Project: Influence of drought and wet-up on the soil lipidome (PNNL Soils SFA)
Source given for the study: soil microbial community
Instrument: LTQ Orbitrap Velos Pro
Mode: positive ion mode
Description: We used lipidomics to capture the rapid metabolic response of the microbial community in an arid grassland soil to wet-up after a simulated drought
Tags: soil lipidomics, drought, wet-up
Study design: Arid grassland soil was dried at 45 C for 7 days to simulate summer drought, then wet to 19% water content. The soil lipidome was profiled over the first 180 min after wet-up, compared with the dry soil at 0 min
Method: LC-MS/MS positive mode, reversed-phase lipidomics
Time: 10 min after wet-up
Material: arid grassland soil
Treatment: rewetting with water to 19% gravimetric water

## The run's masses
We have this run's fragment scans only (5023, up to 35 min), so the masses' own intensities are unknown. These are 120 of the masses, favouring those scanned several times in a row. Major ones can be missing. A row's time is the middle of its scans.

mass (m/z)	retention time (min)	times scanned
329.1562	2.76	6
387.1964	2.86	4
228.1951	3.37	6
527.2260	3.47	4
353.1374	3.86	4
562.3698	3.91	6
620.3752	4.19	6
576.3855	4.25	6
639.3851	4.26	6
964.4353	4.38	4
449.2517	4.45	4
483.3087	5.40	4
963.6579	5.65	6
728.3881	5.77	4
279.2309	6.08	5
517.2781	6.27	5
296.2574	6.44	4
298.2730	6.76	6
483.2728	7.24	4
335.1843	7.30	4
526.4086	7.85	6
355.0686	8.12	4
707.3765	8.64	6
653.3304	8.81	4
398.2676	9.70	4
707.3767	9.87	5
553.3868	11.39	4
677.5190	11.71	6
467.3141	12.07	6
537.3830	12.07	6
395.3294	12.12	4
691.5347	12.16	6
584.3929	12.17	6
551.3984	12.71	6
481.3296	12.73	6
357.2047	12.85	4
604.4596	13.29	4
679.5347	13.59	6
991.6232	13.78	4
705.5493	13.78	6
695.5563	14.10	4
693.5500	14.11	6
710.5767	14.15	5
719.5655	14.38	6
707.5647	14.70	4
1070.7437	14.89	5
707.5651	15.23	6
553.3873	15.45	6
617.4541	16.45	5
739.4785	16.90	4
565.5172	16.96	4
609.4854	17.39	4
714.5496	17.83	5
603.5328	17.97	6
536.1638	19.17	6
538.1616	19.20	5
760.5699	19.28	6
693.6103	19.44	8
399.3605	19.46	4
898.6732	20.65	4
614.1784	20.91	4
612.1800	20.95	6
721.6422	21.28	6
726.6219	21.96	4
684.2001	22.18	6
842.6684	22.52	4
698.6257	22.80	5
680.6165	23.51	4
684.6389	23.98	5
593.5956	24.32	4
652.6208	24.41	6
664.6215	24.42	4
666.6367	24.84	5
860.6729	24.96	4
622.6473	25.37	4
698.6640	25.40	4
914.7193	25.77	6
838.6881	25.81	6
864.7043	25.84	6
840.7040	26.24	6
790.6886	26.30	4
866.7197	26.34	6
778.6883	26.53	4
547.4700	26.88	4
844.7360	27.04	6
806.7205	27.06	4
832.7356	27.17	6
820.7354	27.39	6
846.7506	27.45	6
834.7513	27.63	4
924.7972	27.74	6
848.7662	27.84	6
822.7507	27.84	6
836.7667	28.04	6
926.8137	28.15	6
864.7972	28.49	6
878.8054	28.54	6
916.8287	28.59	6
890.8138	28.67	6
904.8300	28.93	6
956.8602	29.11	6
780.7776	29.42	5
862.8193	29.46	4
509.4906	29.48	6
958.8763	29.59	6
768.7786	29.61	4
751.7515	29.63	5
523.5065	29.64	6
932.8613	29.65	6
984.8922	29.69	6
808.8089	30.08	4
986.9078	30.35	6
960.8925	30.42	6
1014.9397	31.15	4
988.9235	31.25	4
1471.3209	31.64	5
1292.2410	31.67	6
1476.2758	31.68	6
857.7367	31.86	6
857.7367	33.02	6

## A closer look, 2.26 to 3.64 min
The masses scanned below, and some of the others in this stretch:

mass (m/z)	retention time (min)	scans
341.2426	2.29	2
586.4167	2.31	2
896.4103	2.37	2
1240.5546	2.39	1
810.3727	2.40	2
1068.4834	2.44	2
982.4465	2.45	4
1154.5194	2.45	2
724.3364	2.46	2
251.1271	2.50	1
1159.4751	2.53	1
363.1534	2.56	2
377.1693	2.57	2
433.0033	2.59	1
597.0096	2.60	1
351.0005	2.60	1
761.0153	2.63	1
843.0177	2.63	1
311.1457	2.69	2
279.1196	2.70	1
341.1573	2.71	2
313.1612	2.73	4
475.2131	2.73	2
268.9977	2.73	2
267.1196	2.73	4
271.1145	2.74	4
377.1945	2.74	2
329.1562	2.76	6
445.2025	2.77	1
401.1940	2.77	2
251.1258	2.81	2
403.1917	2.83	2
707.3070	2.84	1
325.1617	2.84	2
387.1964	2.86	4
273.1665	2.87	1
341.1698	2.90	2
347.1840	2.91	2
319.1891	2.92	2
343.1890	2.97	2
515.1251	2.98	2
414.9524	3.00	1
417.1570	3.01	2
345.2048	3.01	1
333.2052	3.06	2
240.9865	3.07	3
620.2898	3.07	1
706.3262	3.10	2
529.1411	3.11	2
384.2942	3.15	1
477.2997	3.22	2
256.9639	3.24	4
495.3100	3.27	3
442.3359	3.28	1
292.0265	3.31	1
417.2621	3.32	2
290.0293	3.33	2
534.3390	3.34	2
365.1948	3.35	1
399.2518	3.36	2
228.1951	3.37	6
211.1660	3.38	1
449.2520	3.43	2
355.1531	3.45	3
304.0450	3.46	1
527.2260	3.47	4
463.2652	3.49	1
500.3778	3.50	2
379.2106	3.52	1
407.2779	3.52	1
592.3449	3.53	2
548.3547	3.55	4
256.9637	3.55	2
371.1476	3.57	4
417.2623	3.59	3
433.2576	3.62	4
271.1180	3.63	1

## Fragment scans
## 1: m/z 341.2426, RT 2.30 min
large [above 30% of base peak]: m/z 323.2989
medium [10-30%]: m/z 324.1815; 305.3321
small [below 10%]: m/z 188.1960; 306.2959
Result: Composition C18H33N2O4+; not identified further. This scan alone may not settle the call. Much of the strong signal is not assigned to this ion.

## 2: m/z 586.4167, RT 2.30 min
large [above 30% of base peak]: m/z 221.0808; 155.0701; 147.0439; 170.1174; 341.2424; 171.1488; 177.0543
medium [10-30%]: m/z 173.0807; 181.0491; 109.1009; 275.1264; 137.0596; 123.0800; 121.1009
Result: Fragments with one fitting formula: 171.1488 C9H19N2O+, 170.1174 C9H16NO2+, 155.0701 C8H11O3+, 137.0596 C8H9O2+, 123.0800 C8H11O+, 121.1009 C9H13+, 109.1009 C8H13+.

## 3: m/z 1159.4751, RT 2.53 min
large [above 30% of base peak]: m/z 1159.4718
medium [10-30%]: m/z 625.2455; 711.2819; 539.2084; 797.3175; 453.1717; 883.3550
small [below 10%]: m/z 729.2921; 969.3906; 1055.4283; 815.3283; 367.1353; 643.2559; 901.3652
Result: C52H80NaO27+; most likely C52H80O27 as [M+Na]+. No structure assigned. Estimated probability 0.79.
Peak formulas, by exact mass:
  367.1353: C16H24NaO8+
  453.1717: C20H30NaO10+
  1159.4718: precursor
Possible structures for C52H80O27 [M+Na]+ (probability):
  CC(O)CC(=O)OC(C)CC(=O)OC(C)CC(=O)OC(C)CC(=O)OC(C)CC(=O)OC(C)CC(=O)OC(C)CC(=O)OC(C)CC(=O)OC(C)CC(=O)OC(C)CC(=O)OC(C)CC(=O)OC(C)CC(=O)OC(C)CC(=O)O (in silico), p=18%
  other, p=82%

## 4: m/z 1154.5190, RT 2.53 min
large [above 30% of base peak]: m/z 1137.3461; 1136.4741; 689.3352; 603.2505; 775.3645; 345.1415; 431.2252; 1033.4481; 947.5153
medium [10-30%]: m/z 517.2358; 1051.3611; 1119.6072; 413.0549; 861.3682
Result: Appears at about the same time as scan 3, and together they fit one molecule, C52H80O27, as [M+Na]+ there and [M+NH4]+ here. The ion is then C52H84NO27+.

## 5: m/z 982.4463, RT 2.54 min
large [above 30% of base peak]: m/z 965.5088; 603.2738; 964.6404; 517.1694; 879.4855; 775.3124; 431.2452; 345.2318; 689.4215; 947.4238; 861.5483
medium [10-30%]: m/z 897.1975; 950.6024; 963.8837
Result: Best ion formula, uncertain: C44H72NO23+. This scan alone may not settle the call.

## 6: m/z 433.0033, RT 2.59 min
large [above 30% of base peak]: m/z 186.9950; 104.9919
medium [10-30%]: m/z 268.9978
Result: Reads as salt cluster ion (C10H15O10Na6+). Estimated probability 0.87.

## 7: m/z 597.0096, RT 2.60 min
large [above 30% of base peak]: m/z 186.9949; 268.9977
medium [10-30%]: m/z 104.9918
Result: Reads as salt cluster ion (C14H21O14Na8+). Estimated probability 0.94.

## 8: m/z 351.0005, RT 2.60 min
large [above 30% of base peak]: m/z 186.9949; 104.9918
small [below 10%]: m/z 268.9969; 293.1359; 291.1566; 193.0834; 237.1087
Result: Reads as salt cluster ion (C8H12O8Na5+). Estimated probability 0.97.

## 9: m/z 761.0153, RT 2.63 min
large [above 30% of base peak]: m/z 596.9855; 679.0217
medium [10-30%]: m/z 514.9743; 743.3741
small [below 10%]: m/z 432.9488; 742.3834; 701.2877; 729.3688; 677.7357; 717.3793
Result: Reads as salt cluster ion (C18H27O18Na10+). This scan alone may not settle the call. Estimated probability 0.84.

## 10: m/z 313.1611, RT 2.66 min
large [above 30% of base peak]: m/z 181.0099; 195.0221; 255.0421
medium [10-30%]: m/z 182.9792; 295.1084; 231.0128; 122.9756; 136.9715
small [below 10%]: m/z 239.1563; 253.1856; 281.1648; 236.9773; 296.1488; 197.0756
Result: Best ion formula, uncertain: C14H26NaO6+. This scan alone may not settle the call. Much of the strong signal is not assigned to this ion.

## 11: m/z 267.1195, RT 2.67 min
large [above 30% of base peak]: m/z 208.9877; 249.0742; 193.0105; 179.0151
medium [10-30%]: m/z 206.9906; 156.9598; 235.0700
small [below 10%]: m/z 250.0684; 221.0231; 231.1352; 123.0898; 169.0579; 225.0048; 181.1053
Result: Best ion formula, uncertain: C12H20NaO5+. This scan alone may not settle the call. Much of the strong signal is not assigned to this ion.

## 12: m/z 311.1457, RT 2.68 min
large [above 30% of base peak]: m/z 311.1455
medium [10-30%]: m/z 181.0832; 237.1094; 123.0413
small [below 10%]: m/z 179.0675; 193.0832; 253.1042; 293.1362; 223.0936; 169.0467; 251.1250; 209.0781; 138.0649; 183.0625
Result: C14H24NaO6+; most likely C14H24O6 as [M+Na]+. No structure assigned. This scan alone may not settle the call. Estimated probability 0.76.
Peak formulas, by exact mass:
  123.0413: C5H8NaO2+
  169.0467: C6H10NaO4+
  179.0675: C8H12NaO3+
  181.0832: C8H14NaO3+
  183.0625: C7H12NaO4+
  193.0832: C9H14NaO3+
  209.0781: C9H14NaO4+
  223.0936: C10H16NaO4+ (C4H8O2 lost)
  237.1094: C11H18NaO4+ (C3H6O2 lost)
  251.1250: C12H20NaO4+ (C2H4O2 lost)
  253.1042: C11H18NaO5+ (C3H6O lost)
  293.1362: C14H22NaO5+ (H2O lost)
  311.1455: precursor

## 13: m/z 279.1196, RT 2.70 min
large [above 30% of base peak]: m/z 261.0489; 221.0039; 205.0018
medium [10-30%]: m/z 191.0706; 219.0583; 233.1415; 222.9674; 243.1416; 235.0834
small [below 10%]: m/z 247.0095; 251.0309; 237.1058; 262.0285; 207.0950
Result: Best ion formula, uncertain: C13H20NaO5+. This scan alone may not settle the call. Much of the strong signal is not assigned to this ion.

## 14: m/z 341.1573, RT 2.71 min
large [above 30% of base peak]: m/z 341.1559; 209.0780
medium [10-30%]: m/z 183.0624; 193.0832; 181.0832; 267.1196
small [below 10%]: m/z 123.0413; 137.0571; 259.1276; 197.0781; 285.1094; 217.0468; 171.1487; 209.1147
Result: Fragments with one fitting formula: 171.1487 C9H19N2O+.

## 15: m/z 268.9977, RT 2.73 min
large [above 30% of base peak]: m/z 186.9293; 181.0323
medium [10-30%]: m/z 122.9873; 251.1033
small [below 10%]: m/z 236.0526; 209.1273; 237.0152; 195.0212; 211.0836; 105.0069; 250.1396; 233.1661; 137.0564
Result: Reads as salt cluster ion (C6H9O6Na4+). This scan alone may not settle the call. Estimated probability 0.95.

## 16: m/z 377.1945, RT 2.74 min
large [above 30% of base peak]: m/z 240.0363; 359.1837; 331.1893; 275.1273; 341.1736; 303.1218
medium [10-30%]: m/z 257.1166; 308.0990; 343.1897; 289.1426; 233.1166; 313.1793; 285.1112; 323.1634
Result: Mass differences fit H2O to 359.1837, 2 H2O to 341.1736, CH2O2 to 331.1893, CH2O2 + H2O to 313.1793.

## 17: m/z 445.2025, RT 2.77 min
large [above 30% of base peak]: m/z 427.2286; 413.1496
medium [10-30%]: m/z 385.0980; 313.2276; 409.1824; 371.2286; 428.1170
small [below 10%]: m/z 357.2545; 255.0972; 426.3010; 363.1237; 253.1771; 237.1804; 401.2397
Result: Composition C19H34NaO10+; not identified further. This scan alone may not settle the call. Much of the strong signal is not assigned to this ion.

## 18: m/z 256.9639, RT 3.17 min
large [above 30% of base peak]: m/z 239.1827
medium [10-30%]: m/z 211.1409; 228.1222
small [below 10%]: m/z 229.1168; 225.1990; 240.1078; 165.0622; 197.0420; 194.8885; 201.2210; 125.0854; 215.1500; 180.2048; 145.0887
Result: Reads as inorganic or metal-containing ion. This scan alone may not settle the call. Estimated probability 0.78.

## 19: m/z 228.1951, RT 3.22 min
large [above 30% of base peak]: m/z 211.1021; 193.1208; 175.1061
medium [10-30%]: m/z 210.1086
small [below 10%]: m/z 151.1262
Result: Composition C13H26NO2+; not identified further. This scan alone may not settle the call. Much of the strong signal is not assigned to this ion.

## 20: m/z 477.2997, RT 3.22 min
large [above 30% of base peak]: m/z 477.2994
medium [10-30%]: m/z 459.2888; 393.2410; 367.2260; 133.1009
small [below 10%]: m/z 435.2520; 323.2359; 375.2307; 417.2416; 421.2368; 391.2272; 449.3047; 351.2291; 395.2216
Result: Mass differences fit H2O to 459.2888, CO to 449.3047, C3H6 to 435.2520, C4H8 to 421.2368. Candidate ion formulas, none certain: C31H41O4+ 0.76. Assuming C31H41O4+: assigned product ions: 459.2888 C31H39O3+, 449.3047 C30H41O3+, 435.2520 C28H35O4+, 421.2368 C27H33O4+, 417.2416 C28H33O3+, 395.2216 C25H31O4+, 393.2410 C26H33O3+, 391.2272 C26H31O3+, 375.2307 C26H31O2+, 367.2260 C24H31O3+, 351.2291 C24H31O2+, 323.2359 C23H31O+, 133.1009 C10H13+.

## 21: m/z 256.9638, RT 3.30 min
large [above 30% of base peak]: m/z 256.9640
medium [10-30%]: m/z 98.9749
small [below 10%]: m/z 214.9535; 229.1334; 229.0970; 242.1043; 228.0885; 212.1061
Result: Reads as inorganic or metal-containing ion. This scan alone may not settle the call. Estimated probability 0.78.

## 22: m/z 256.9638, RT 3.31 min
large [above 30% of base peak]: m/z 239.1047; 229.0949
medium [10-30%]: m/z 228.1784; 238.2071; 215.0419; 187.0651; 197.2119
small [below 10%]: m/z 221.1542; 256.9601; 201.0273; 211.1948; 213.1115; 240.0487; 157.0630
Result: Reads as inorganic or metal-containing ion. This scan alone may not settle the call. Estimated probability 0.78.

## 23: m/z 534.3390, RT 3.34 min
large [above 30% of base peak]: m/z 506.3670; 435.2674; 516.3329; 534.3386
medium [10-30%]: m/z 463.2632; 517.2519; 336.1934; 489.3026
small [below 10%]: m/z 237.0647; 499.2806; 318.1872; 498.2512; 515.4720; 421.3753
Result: Best ion formula, uncertain: C26H44N7O5+. This scan alone may not settle the call.

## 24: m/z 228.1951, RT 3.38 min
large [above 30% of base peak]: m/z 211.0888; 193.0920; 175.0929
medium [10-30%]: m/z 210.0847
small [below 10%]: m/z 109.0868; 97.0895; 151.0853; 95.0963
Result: Best ion formula, uncertain: C13H26NO2+. Much of the strong signal is not assigned to this ion.

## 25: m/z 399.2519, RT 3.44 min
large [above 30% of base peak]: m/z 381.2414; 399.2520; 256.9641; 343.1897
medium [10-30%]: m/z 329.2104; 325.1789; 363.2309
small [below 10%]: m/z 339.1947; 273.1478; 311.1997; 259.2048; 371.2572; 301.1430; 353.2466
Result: C25H35O4+; most likely C25H34O4 as [M+H]+. No structure assigned. Estimated probability 0.75.
Peak formulas, by exact mass:
  259.2048: C18H27O+
  273.1478: C17H21O3+
  301.1430: C18H21O4+ (C7H14 lost)
  311.1997: C21H27O2+ (C4H8O2 lost)
  325.1789: C21H25O3+ (C4H10O lost)
  329.2104: C21H29O3+ (C4H6O lost)
  339.1947: C22H27O3+ (C3H8O lost)
  343.1897: C21H27O4+ (C4H8 lost)
  353.2466: C24H33O2+ (CH2O2 lost)
  363.2309: C25H31O2+ (2 H2O lost)
  371.2572: C24H35O3+ (CO lost)
  381.2414: C25H33O3+ (H2O lost)
  399.2520: precursor
Possible structures for C25H34O4 [M+H]+ (probability):
  C=C(C)C1CC23C(=O)C(C(=O)C(C)C)=C(O)C(CC=C(C)C)(CC2C1(C)C)C3=O, p=14%
  CC(C)=CCC1(CC=C(C)C)C(=O)C(C(=O)C(C)C)=C(O)C2=C1OC(C)(C)C=C2, p=5%
  other, p=81%

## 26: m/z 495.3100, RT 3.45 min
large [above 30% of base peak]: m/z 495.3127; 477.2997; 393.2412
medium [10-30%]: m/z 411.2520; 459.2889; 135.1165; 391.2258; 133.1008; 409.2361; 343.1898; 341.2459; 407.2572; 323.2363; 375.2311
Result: Mass differences fit H2O to 477.2997, 2 H2O to 459.2889. Candidate ion formulas, none certain: C31H43O5+ 0.82. Assuming C31H43O5+: assigned product ions: 477.2997 C31H41O4+, 459.2889 C31H39O3+, 411.2520 C26H35O4+, 409.2361 C26H33O4+, 407.2572 C27H35O3+, 393.2412 C26H33O3+, 391.2258 C26H31O3+, 375.2311 C26H31O2+, 343.1898 C21H27O4+, 341.2459 C23H33O2+, 323.2363 C23H31O+, 135.1165 C10H15+, 133.1008 C10H13+.

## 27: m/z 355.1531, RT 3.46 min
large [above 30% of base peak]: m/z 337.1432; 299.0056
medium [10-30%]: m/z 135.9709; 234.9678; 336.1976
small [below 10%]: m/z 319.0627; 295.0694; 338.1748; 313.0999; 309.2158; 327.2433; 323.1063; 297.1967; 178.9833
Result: Best ion formula, uncertain: C21H23O5+. Much of the strong signal is not assigned to this ion.

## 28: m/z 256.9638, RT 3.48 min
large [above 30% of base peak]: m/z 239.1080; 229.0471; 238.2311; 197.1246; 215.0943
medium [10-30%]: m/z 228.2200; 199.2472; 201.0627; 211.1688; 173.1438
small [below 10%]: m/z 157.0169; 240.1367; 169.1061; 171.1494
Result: Reads as inorganic or metal-containing ion. This scan alone may not settle the call. Estimated probability 0.78.

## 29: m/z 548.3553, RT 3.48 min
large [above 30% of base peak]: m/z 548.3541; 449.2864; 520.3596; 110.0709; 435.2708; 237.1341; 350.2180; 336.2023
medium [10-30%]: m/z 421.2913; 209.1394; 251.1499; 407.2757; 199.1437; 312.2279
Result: C27H46N7O5+; most likely C27H45N7O5 as [M+H]+. No structure assigned. Estimated probability 0.80.
Peak formulas, by exact mass:
  110.0709: C5H8N3+
  199.1437: C10H19N2O2+
  209.1394: C10H17N4O+
  237.1341: C11H17N4O2+
  251.1499: C12H19N4O2+
  312.2279: C16H30N3O3+
  336.2023: C16H26N5O3+
  350.2180: C17H28N5O3+
  407.2757: C20H35N6O3+
  421.2913: C21H37N6O3+
  435.2708: C21H35N6O4+
  449.2864: C22H37N6O4+ (C5H9NO lost)
  520.3596: C26H46N7O4+ (CO lost)
  548.3541: precursor

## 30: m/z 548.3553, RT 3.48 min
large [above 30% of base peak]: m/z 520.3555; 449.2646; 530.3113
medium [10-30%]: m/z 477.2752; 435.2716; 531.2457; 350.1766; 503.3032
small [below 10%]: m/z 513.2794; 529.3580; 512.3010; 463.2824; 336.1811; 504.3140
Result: Best ion formula, uncertain: C27H46N7O5+. This scan alone may not settle the call.

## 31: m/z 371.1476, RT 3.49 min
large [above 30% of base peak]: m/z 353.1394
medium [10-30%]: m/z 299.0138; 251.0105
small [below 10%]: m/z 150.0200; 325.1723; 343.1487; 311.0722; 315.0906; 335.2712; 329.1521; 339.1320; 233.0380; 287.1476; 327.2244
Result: Composition C21H23O6+; not identified further. This scan alone may not settle the call.

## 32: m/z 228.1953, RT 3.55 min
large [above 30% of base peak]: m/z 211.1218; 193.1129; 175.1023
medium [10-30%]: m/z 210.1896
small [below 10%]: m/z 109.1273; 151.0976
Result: Best ion formula, uncertain: C13H26NO2+. This scan alone may not settle the call. Much of the strong signal is not assigned to this ion.

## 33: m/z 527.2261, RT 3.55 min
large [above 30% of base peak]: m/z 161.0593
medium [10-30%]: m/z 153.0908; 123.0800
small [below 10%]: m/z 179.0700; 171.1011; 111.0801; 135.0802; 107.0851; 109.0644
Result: Candidate ion formulas, none certain: C29H35O9+ 0.83. Assuming C29H35O9+: fragment formulas: 179.0700 C10H11O3+, 171.1011 C9H15O3+, 161.0593 C10H9O2+, 153.0908 C9H13O2+, 123.0800 C8H11O+, 111.0801 C7H11O+.

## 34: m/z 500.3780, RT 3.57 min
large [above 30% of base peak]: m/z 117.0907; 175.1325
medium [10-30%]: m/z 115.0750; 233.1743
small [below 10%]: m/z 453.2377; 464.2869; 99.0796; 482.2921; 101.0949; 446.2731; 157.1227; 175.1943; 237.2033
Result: [M+NH4]+ of C24H50O9, probably PPG (8), CC(O)COC(C)COC(C)COC(C)COC(C)COC(C)COC(C)COC(C)CO. Estimated probability 0.86. Likely class: Organooxygen compounds.
Peak formulas, by exact mass:
  99.0796: C6H11O+
  115.0750: C6H11O2+
  117.0907: C6H13O2+
  175.1325: C9H19O3+
  233.1743: C12H25O4+
Possible structures for C24H50O9 [M+NH4]+ (probability):
  PPG (8), CC(O)COC(C)COC(C)COC(C)COC(C)COC(C)COC(C)COC(C)CO, p=86%
  other, p=14%

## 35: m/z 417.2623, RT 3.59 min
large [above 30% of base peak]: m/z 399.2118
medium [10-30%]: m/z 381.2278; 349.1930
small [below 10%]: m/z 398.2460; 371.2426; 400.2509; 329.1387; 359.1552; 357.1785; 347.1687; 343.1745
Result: Composition C25H37O5+; not identified further. This scan alone may not settle the call. Much of the strong signal is not assigned to this ion.

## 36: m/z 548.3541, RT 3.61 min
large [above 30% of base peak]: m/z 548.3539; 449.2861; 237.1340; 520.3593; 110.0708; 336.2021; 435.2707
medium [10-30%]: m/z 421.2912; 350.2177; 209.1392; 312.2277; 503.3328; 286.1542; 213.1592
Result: C27H46N7O5+; most likely C27H45N7O5 as [M+H]+. No structure assigned. Estimated probability 0.80.
Peak formulas, by exact mass:
  110.0708: C5H8N3+
  209.1392: C10H17N4O+
  213.1592: C11H21N2O2+
  237.1340: C11H17N4O2+
  286.1542: C16H20N3O2+
  312.2277: C16H30N3O3+
  336.2021: C16H26N5O3+
  350.2177: C17H28N5O3+
  421.2912: C21H37N6O3+
  435.2707: C21H35N6O4+
  449.2861: C22H37N6O4+ (C5H9NO lost)
  503.3328: C26H43N6O4+ (CH3NO lost)
  520.3593: C26H46N7O4+ (CO lost)
  548.3539: precursor

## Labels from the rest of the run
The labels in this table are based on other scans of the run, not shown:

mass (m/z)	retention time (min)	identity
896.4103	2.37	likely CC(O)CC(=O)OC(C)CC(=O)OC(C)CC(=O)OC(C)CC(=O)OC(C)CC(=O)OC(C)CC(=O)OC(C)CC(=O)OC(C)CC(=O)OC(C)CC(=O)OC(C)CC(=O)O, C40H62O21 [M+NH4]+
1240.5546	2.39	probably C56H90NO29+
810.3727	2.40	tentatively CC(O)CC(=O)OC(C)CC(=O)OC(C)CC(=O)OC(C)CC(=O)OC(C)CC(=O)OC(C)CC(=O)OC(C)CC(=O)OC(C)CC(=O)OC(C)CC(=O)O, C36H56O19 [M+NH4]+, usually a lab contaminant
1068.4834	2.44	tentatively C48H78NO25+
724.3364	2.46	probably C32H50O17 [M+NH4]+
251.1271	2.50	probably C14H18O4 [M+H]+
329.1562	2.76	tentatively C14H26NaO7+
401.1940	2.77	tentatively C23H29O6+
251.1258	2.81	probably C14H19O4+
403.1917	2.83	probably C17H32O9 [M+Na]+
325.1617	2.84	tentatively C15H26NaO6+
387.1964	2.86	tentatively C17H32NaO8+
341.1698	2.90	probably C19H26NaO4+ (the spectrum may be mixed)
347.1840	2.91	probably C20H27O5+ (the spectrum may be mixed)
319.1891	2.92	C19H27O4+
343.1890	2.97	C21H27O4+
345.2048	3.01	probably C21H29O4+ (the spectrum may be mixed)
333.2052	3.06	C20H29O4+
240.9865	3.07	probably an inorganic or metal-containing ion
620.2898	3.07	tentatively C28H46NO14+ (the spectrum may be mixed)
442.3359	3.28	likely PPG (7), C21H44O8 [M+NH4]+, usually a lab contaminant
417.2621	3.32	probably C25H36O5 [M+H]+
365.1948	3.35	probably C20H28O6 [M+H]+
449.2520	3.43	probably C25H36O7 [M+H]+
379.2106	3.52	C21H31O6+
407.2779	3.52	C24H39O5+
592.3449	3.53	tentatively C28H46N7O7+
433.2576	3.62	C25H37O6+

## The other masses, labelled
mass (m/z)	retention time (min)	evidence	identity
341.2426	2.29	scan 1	probably C18H33N2O4+ (the spectrum may be mixed)
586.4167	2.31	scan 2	no label
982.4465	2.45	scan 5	tentatively C44H72NO23+
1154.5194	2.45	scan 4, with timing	probably [M+NH4]+ of the molecule that gives 1159.4751 (C52H80O27)
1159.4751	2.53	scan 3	probably C52H80O27 [M+Na]+
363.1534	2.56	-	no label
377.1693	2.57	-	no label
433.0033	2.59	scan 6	probably a salt cluster ion
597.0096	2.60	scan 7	probably a salt cluster ion
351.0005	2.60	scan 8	probably a salt cluster ion
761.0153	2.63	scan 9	probably a salt cluster ion
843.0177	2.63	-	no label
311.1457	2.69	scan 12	probably C14H24O6 [M+Na]+
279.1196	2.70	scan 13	tentatively C13H20NaO5+ (the spectrum may be mixed)
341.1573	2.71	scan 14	no label
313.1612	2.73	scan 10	tentatively C14H26NaO6+ (the spectrum may be mixed)
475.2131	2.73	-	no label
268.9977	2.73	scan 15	probably a salt cluster ion
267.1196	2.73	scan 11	tentatively C12H20NaO5+ (the spectrum may be mixed)
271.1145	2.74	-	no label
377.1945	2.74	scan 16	no label
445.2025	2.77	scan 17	probably C19H34NaO10+ (the spectrum may be mixed)
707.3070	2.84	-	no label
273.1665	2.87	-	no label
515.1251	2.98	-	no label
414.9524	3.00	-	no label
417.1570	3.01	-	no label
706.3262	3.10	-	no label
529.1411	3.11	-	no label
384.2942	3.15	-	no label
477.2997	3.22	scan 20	no label
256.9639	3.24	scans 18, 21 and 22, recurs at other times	probably an inorganic or metal-containing ion (perhaps background, or a peak's tail)
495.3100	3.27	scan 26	no label
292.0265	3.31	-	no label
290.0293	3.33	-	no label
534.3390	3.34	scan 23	tentatively C26H44N7O5+
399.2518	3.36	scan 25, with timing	probably [M+H-H2O]+ of the molecule that gives 417.2621 (C25H36O5)
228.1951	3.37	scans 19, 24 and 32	probably C13H26NO2+ (the spectrum may be mixed)
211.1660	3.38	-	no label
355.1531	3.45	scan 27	tentatively C21H23O5+ (the spectrum may be mixed)
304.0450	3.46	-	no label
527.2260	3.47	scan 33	no label
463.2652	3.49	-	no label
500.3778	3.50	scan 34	likely PPG (8), C24H50O9 [M+NH4]+, usually a lab contaminant
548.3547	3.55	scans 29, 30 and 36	probably C27H45N7O5 [M+H]+
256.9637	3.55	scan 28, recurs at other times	probably an inorganic or metal-containing ion (perhaps background, or a peak's tail)
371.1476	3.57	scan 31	probably C21H23O6+
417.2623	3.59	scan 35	probably C25H37O5+ (the spectrum may be mixed)
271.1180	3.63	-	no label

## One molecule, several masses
- At 2.53 min, 2 masses probably come from one molecule, C52H80O27: 1159.4751 [M+Na]+ and 1154.5194 [M+NH4]+.
- At 3.32 min, 2 masses probably come from one molecule, C25H36O5: 417.2621 [M+H]+ and 399.2518 [M+H-H2O]+.